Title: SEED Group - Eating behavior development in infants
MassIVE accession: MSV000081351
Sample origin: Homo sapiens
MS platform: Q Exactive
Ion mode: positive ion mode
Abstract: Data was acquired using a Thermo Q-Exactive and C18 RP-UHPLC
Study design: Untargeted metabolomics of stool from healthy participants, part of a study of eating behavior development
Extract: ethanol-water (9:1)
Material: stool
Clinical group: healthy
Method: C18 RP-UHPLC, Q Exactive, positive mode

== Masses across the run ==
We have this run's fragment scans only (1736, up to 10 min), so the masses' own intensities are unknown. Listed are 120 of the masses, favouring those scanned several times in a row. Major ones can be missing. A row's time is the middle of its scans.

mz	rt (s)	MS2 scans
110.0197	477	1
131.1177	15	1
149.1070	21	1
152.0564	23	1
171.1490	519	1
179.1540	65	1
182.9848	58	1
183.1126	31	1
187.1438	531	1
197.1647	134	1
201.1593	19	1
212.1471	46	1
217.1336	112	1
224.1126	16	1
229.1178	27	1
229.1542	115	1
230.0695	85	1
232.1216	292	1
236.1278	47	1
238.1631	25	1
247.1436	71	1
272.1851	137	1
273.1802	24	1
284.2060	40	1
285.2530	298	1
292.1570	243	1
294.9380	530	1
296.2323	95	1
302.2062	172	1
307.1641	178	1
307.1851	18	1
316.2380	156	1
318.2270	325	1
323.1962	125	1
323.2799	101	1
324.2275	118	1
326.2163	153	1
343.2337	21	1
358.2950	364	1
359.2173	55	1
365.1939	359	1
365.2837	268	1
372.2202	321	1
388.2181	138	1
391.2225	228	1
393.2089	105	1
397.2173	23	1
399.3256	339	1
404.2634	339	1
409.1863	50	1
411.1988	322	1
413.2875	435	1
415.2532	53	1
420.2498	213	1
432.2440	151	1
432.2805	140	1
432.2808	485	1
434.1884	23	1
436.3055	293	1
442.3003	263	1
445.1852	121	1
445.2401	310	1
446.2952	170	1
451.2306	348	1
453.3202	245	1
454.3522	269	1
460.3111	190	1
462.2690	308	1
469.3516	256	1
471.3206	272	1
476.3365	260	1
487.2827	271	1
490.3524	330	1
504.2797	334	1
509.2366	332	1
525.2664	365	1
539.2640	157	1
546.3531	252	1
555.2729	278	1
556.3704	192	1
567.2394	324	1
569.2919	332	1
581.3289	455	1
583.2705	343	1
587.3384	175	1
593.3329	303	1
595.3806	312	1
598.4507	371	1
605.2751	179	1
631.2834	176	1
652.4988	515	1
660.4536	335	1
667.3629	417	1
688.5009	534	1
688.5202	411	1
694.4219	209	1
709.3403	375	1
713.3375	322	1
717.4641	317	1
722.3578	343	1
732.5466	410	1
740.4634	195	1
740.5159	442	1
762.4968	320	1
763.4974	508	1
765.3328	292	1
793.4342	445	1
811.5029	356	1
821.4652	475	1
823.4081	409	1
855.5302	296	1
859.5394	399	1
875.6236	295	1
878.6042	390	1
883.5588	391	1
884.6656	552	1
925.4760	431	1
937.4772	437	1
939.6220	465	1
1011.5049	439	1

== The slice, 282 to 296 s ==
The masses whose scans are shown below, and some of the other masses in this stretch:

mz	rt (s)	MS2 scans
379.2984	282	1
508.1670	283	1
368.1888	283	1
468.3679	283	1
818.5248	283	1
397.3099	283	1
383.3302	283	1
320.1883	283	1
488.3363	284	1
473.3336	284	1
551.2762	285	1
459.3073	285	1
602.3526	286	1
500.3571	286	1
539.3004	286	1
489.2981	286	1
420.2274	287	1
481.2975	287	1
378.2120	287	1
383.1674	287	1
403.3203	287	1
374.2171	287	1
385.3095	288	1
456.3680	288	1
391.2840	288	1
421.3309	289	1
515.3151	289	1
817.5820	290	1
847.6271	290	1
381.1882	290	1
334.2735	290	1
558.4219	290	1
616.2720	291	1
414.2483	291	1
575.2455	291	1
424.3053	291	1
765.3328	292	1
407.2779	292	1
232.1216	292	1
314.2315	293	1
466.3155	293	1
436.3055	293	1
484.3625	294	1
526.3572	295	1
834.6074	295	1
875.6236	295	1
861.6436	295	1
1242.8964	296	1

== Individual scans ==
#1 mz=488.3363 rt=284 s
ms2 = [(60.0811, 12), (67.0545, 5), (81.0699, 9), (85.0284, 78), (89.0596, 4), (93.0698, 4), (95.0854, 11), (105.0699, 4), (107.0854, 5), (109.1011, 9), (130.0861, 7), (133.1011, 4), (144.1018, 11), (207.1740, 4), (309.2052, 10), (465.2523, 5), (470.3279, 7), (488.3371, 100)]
The ion is C29H46NO5+. (p = 0.93). Class: Fatty Acyls.
Peak formulas, by exact mass: 60.0811 C3H10N+ | 67.0545 C5H7+ | 81.0699 C6H9+ | 85.0284 C4H5O2+ | 93.0698 C7H9+ | 95.0854 C7H11+ | 105.0699 C8H9+ | 107.0854 C8H11+ | 109.1011 C8H13+ | 130.0861 C6H12NO2+ | 144.1018 C7H14NO2+ | 207.1740 C14H23O+ | 309.2052 C18H29O4+ | 488.3371 C29H46NO5+ precursor

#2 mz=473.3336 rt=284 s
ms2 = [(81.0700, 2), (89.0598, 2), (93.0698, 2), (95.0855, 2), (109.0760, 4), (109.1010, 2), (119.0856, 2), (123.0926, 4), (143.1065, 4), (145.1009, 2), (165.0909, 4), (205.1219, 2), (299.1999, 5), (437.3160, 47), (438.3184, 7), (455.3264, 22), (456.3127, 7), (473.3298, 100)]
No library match. No confident formula. Small ions: 143.1065 C8H15O2+, 119.0856 C9H11+, 109.0760 C6H9N2+.

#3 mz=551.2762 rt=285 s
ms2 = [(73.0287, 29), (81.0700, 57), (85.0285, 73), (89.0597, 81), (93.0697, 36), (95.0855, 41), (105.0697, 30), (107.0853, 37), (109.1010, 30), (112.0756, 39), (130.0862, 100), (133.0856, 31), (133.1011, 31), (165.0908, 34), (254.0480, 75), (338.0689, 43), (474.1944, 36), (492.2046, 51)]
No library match. No confident formula. Precursor loses C3H9N to 492.2046. Small ions: 130.0862 C6H12NO2+, 112.0756 C6H10NO+, 109.1010 C8H13+, 107.0853 C8H11+, 105.0697 C8H9+, 95.0855 C7H11+, 93.0697 C7H9+, 89.0597 C4H9O2+, 85.0285 C4H5O2+, 81.0700 C6H9+, 73.0287 C3H5O2+.

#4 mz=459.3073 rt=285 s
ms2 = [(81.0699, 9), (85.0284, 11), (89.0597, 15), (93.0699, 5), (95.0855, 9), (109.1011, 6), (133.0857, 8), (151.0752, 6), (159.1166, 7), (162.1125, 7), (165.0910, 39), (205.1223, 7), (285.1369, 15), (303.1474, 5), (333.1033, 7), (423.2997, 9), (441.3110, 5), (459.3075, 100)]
C26H44NaO5+; most likely C26H44O5 as [M+Na]+. No structure assigned. This ion alone may not settle the call. (p = 0.87).
Peak formulas, by exact mass: 81.0699 C6H9+ | 85.0284 C4H5O2+ | 93.0699 C7H9+ | 95.0855 C7H11+ | 109.1011 C8H13+ | 151.0752 C9H11O2+ | 159.1166 C12H15+ | 165.0910 C10H13O2+ | 205.1223 C13H17O2+ | 459.3075 C26H44NaO5+ precursor

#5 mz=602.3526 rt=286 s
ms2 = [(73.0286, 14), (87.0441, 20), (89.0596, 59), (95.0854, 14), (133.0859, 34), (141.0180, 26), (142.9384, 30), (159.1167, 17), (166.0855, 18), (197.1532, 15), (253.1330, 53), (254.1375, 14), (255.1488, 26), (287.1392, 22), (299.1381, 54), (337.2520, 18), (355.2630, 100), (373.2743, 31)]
C30H52NO11+; most likely C30H48O11 as [M+NH4]+. No structure assigned.

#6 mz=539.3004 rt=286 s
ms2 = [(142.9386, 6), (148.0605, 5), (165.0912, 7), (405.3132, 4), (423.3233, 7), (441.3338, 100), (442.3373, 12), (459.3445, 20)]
C27H48NaO7S+; most likely C27H48O7S as [M+Na]+. No structure assigned. (p = 0.95). Class: Steroids and steroid derivatives.
Peak formulas, by exact mass: 165.0912 C10H13O2+ | 441.3338 C27H46NaO3+ (loss of H2O4S) | 459.3445 C27H48NaO4+ (loss of SO3)

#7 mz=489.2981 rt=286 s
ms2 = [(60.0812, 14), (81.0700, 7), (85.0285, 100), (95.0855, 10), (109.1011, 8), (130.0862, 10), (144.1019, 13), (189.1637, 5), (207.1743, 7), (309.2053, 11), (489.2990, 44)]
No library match. Ranked ion formulas (unconfirmed): C24H45N2O6S+ 0.27. Small ions: 144.1019 C7H14NO2+, 130.0862 C6H12NO2+, 109.1011 C8H13+, 95.0855 C7H11+, 85.0285 C4H5O2+, 81.0700 C6H9+, 60.0812 C3H10N+.

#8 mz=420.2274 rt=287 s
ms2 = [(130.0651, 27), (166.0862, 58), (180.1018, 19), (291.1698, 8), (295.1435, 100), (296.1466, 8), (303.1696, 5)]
Ion formula probably C25H30N3O3+. (p = 0.61).
Peak formulas, by exact mass: 130.0651 C9H8N+ | 166.0862 C9H12NO2+ | 180.1018 C10H14NO2+ | 291.1698 C16H23N2O3+ | 295.1435 C18H19N2O2+ | 303.1696 C17H23N2O3+

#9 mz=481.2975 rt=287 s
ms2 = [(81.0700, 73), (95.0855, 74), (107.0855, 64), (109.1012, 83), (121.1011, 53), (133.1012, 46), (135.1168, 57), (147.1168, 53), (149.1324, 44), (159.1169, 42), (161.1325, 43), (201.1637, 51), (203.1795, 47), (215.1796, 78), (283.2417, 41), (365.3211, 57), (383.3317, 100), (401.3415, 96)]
Ion formula probably C27H45O5S+. (p = 0.67).
Peak formulas, by exact mass: 81.0700 C6H9+ | 95.0855 C7H11+ | 107.0855 C8H11+ | 109.1012 C8H13+ | 121.1011 C9H13+ | 135.1168 C10H15+ | 147.1168 C11H15+ | 149.1324 C11H17+ | 159.1169 C12H15+ | 161.1325 C12H17+ | 201.1637 C15H21+ | 203.1795 C15H23+ | 215.1796 C16H23+ | 283.2417 C21H31+ | 383.3317 C27H43O+ (loss of H2O4S) | 401.3415 C27H45O2+ (loss of SO3)

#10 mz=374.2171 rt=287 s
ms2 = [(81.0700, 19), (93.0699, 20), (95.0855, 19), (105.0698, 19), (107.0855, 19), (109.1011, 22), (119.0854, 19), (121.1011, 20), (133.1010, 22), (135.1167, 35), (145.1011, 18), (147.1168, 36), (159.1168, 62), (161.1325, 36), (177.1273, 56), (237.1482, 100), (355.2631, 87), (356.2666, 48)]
Ion formula probably C18H32NO7+. This ion alone may not settle the call. (p = 0.71).
Peak formulas, by exact mass: 81.0700 C6H9+ | 93.0699 C7H9+ | 95.0855 C7H11+ | 105.0698 C8H9+ | 107.0855 C8H11+ | 109.1011 C8H13+ | 119.0854 C9H11+ | 121.1011 C9H13+ | 135.1167 C10H15+ | 145.1011 C11H13+ | 147.1168 C11H15+ | 159.1168 C12H15+ | 161.1325 C12H17+ | 177.1273 C12H17O+ | 237.1482 C14H21O3+

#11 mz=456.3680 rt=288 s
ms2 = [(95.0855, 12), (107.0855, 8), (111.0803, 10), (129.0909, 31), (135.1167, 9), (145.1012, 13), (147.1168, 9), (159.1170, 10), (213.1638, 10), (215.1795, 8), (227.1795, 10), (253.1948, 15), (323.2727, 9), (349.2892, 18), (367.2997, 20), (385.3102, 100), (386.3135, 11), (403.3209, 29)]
Tentatively CC(O)C(O)CCC(C)C1CCC2C3C(O)CC4CC(O)CCC4(C)C3CC(O)C12C or a related isomer (C26H46O5, [M+NH4]+). (p = 0.52). Class: Steroids and steroid derivatives.
Peak formulas, by exact mass: 95.0855 C7H11+ | 107.0855 C8H11+ | 111.0803 C7H11O+ | 129.0909 C7H13O2+ | 135.1167 C10H15+ | 145.1012 C11H13+ | 147.1168 C11H15+ | 159.1170 C12H15+ | 213.1638 C16H21+ | 215.1795 C16H23+ | 227.1795 C17H23+ | 323.2727 C24H35+ | 367.2997 C26H39O+ | 385.3102 C26H41O2+ | 403.3209 C26H43O3+ (loss of 2 H2O + NH3)
Candidates for C26H46O5 [M+NH4]+, with the chance of each: 22% CC(O)C(O)CCC(C)C1CCC2C3C(O)CC4CC(O)CCC4(C)C3CC(O)C12C | 13% CC(CCC(O)CCO)C1CCC2C3C(O)CC4CC(O)CCC4(C)C3CC(O)C12C | 65% other

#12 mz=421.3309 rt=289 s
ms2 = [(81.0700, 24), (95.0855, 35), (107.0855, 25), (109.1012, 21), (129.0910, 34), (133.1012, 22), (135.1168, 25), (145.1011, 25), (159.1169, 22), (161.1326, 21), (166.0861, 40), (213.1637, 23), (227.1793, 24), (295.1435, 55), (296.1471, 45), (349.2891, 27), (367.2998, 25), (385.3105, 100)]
The ion is C26H45O4+. This scan alone may not settle the call. (p = 0.98).
Peak formulas, by exact mass: 81.0700 C6H9+ | 95.0855 C7H11+ | 107.0855 C8H11+ | 109.1012 C8H13+ | 129.0910 C7H13O2+ | 135.1168 C10H15+ | 145.1011 C11H13+ | 159.1169 C12H15+ | 161.1326 C12H17+ | 213.1637 C16H21+ | 227.1793 C17H23+ | 349.2891 C26H37+ | 367.2998 C26H39O+ (loss of 3 H2O) | 385.3105 C26H41O2+ (loss of 2 H2O)

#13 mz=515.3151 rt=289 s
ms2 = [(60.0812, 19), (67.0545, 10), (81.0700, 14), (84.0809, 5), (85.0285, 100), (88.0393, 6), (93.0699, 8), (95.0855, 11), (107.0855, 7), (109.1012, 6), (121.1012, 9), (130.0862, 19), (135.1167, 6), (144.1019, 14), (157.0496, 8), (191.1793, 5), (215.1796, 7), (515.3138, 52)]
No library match. Ranked ion formulas (unconfirmed): C26H47N2O6S+ 0.26. Small ions: 157.0496 C7H9O4+, 144.1019 C7H14NO2+, 135.1167 C10H15+, 130.0862 C6H12NO2+, 121.1012 C9H13+, 109.1012 C8H13+, 107.0855 C8H11+, 95.0855 C7H11+, 93.0699 C7H9+, 88.0393 C3H6NO2+, 85.0285 C4H5O2+, 84.0809 C5H10N+, 81.0700 C6H9+, 67.0545 C5H7+, 60.0812 C3H10N+.

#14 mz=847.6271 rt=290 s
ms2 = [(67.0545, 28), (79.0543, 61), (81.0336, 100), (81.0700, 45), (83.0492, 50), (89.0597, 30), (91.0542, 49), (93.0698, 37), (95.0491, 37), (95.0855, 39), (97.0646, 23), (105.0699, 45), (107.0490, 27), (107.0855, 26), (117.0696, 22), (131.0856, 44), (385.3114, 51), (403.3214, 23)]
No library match. No confident formula. Small ions: 131.0856 C10H11+, 117.0696 C9H9+, 107.0855 C8H11+, 107.0490 C7H7O+, 105.0699 C8H9+, 97.0646 C6H9O+, 95.0855 C7H11+, 95.0491 C6H7O+, 93.0698 C7H9+, 91.0542 C7H7+, 89.0597 C4H9O2+, 83.0492 C5H7O+, 81.0700 C6H9+, 81.0336 C5H5O+, 79.0543 C6H7+, 67.0545 C5H7+.

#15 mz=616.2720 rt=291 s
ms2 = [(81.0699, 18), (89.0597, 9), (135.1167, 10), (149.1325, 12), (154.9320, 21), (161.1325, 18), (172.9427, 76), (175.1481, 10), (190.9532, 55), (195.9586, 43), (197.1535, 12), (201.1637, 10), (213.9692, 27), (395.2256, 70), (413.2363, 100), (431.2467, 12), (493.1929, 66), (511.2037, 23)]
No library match. No confident formula. Small ions: 161.1325 C12H17+, 149.1325 C11H17+, 135.1167 C10H15+, 89.0597 C4H9O2+, 81.0699 C6H9+.

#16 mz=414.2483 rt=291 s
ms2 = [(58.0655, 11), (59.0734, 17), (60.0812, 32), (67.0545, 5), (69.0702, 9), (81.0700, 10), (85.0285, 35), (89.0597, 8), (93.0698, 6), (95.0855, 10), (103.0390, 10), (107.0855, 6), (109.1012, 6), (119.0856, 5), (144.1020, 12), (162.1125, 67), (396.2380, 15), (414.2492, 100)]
C21H36NO7+; most likely C21H35NO7 as [M+H]+. No structure assigned. (p = 0.92).
Peak formulas, by exact mass: 58.0655 C3H8N+ | 60.0812 C3H10N+ | 67.0545 C5H7+ | 69.0702 C5H9+ | 81.0700 C6H9+ | 85.0285 C4H5O2+ | 89.0597 C4H9O2+ | 93.0698 C7H9+ | 95.0855 C7H11+ | 103.0390 C4H7O3+ | 107.0855 C8H11+ | 109.1012 C8H13+ | 119.0856 C9H11+ | 144.1020 C7H14NO2+ | 162.1125 C7H16NO3+ | 396.2380 C21H34NO6+ (loss of H2O) | 414.2492 C21H36NO7+ precursor

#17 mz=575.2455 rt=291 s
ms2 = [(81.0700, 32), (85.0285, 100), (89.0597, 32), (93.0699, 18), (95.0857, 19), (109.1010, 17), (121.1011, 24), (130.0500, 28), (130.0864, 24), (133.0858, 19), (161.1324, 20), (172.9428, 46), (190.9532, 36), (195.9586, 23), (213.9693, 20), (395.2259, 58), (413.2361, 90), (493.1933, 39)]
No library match. No confident formula. Small ions: 161.1324 C12H17+, 130.0864 C6H12NO2+, 130.0500 C5H8NO3+, 121.1011 C9H13+, 109.1010 C8H13+, 95.0857 C7H11+, 93.0699 C7H9+, 89.0597 C4H9O2+, 85.0285 C4H5O2+, 81.0700 C6H9+.

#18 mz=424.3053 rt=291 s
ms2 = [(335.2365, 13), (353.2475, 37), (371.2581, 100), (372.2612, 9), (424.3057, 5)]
Likely 3-Dehydrocholic acid, CC(CCC(=O)O)C1CCC2C3C(O)CC4CC(=O)CCC4(C)C3CC(O)C12C or a close isomer (C24H38O5, [M+NH4]+). (p = 0.88). Class: Steroids and steroid derivatives.
Peak formulas, by exact mass: 335.2365 C24H31O+ | 353.2475 C24H33O2+ | 371.2581 C24H35O3+ (loss of 2 H2O + NH3) | 424.3057 C24H42NO5+ precursor
Candidates for C24H38O5 [M+NH4]+, with the chance of each: 31% 3-Dehydrocholic acid, CC(CCC(=O)O)C1CCC2C3C(O)CC4CC(=O)CCC4(C)C3CC(O)C12C | 69% other

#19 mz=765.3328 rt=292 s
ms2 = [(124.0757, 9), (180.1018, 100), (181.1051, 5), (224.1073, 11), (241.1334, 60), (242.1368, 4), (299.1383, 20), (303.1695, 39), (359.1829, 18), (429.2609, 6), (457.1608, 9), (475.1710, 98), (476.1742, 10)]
C39H49N4O12+; most likely C39H48N4O12 as [M+H]+. No structure assigned. (p = 0.71). Class: Tetrapyrroles and derivatives. This scan alone may not settle the call.
Peak formulas, by exact mass: 124.0757 C7H10NO+ | 180.1018 C10H14NO2+ | 224.1073 C15H14NO+ | 241.1334 C15H17N2O+ | 299.1383 C17H19N2O3+ | 303.1695 C17H23N2O3+ | 359.1829 C19H25N3O4+• | 457.1608 C23H25N2O8+ | 475.1710 C23H27N2O9+

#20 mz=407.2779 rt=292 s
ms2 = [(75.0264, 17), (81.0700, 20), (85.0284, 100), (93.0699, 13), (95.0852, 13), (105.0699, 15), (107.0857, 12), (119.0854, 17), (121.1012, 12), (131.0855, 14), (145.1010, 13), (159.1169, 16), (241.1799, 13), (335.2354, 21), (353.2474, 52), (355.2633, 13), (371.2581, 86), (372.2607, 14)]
Ion formula probably C24H39O5+. (p = 0.68). Class: Steroids and steroid derivatives.
Peak formulas, by exact mass: 81.0700 C6H9+ | 85.0284 C4H5O2+ | 93.0699 C7H9+ | 95.0852 C7H11+ | 105.0699 C8H9+ | 107.0857 C8H11+ | 119.0854 C9H11+ | 121.1012 C9H13+ | 131.0855 C10H11+ | 145.1010 C11H13+ | 159.1169 C12H15+ | 241.1799 C14H25O3+ | 353.2474 C24H33O2+ (loss of 3 H2O) | 371.2581 C24H35O3+ (loss of 2 H2O)
Candidates for C24H38O5 [M+H]+, with the chance of each: 29% 3beta,7alpha,12alpha-Trihydroxychol-5-en-24-oic Acid, CC(CCC(=O)O)C1CCC2C3C(O)C=C4CC(O)CCC4(C)C3CC(O)C12C | 71% other

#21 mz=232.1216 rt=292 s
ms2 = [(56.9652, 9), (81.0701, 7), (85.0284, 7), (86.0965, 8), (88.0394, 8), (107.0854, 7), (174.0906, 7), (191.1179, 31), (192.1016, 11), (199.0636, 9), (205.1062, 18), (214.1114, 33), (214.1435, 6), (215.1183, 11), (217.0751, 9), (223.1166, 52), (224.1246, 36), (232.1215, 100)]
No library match. No confident formula. Precursor loses H2O to 214.1114. Small ions: 107.0854 C8H11+, 86.0965 C5H12N+, 81.0701 C6H9+.

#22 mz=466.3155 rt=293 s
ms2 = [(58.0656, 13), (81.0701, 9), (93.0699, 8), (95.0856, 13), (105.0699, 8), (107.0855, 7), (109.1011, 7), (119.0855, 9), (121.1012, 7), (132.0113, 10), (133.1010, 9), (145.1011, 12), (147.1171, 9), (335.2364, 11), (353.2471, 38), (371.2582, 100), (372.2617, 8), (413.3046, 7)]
C26H44NO6+; most likely C26H40O6 as [M+NH4]+. No structure assigned. (p = 0.94). Class: Steroids and steroid derivatives.
Peak formulas, by exact mass: 81.0701 C6H9+ | 93.0699 C7H9+ | 95.0856 C7H11+ | 105.0699 C8H9+ | 107.0855 C8H11+ | 109.1011 C8H13+ | 119.0855 C9H11+ | 121.1012 C9H13+ | 145.1011 C11H13+ | 147.1171 C11H15+ | 335.2364 C24H31O+ | 353.2471 C24H33O2+ | 371.2582 C24H35O3+

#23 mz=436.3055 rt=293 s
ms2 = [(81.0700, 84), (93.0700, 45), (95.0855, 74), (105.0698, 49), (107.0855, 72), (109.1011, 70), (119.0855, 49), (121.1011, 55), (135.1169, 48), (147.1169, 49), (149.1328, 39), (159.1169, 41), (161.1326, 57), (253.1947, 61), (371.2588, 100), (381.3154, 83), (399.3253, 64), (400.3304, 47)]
The ion is C25H42NO5+. (p = 0.90).
Peak formulas, by exact mass: 81.0700 C6H9+ | 93.0700 C7H9+ | 95.0855 C7H11+ | 105.0698 C8H9+ | 107.0855 C8H11+ | 109.1011 C8H13+ | 119.0855 C9H11+ | 121.1011 C9H13+ | 135.1169 C10H15+ | 147.1169 C11H15+ | 149.1328 C11H17+ | 159.1169 C12H15+ | 161.1326 C12H17+ | 371.2588 C24H35O3+

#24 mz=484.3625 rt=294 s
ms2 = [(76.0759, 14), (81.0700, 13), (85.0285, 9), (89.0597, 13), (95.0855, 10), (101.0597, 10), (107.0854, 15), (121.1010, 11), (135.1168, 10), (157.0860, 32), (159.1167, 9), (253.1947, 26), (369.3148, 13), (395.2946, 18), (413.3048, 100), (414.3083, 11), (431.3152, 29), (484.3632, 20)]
The ion is C27H50NO6+. (p = 1.00). Class: Steroids and steroid derivatives.
Peak formulas, by exact mass: 81.0700 C6H9+ | 85.0285 C4H5O2+ | 95.0855 C7H11+ | 101.0597 C5H9O2+ | 107.0854 C8H11+ | 121.1010 C9H13+ | 135.1168 C10H15+ | 157.0860 C8H13O3+ | 159.1167 C12H15+ | 253.1947 C19H25+ | 369.3148 C26H41O+ | 395.2946 C27H39O2+ | 413.3048 C27H41O3+ | 431.3152 C27H43O4+ (loss of 2 H2O + NH3) | 484.3632 C27H50NO6+ precursor

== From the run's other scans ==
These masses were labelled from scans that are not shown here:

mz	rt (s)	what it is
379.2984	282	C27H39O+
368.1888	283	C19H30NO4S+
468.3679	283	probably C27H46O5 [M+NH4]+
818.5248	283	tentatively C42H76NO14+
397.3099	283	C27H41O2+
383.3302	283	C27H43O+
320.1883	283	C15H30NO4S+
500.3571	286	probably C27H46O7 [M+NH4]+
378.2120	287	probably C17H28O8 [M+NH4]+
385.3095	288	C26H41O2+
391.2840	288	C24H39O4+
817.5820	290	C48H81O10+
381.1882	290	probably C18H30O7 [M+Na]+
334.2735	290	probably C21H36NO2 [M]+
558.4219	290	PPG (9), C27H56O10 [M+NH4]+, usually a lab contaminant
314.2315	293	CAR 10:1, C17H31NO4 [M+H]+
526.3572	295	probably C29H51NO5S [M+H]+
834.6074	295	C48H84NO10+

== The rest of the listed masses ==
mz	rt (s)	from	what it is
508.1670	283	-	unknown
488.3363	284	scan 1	C29H46NO5+
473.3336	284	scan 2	unknown
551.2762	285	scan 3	unknown
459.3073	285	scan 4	probably C26H44O5 [M+Na]+
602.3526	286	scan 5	probably C30H48O11 [M+NH4]+
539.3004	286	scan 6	probably C27H48O7S [M+Na]+
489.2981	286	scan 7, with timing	probably [M+K]+ of the molecule that gives 468.3679 (C27H46O5)
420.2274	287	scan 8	tentatively C25H30N3O3+
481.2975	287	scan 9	tentatively C27H45O5S+
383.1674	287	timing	probably [M+Na]+ of the molecule that gives 378.2120 (C17H28O8)
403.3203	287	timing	probably [M+H-2H2O]+ of the molecule that gives 456.3680 (C26H46O5)
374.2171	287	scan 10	tentatively C18H32NO7+
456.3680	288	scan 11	tentatively CC(O)C(O)CCC(C)C1CCC2C3C(O)CC4CC(O)CCC4(C)C3CC(O)C12C or an isomer, C26H46O5 [M+NH4]+
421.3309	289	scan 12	probably C26H45O4+
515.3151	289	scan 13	unknown
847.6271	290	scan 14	unknown
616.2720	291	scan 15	unknown
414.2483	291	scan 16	probably C21H35NO7 [M+H]+
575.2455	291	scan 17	unknown
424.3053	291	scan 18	likely 3-Dehydrocholic acid or an isomer, C24H38O5 [M+NH4]+
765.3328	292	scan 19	probably C39H48N4O12 [M+H]+
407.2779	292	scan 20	tentatively C24H39O5+
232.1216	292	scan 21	unknown
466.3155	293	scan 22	probably C26H40O6 [M+NH4]+
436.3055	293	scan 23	C25H42NO5+
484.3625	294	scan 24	C27H50NO6+
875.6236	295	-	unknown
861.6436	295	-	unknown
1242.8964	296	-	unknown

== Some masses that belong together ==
- At 283 s, 2 masses probably come from one molecule, C27H46O5: 468.3679 [M+NH4]+ and 489.2981 [M+K]+.
- At 287 s, 2 masses probably come from one molecule, C17H28O8: 378.2120 [M+NH4]+ and 383.1674 [M+Na]+.
- At 288 s, 2 masses probably come from one molecule, tentatively CC(O)C(O)CCC(C)C1CCC2C3C(O)CC4CC(O)CCC4(C)C3CC(O)C12C or an isomer (C26H46O5): 456.3680 [M+NH4]+ and 403.3203 [M+H-2H2O]+.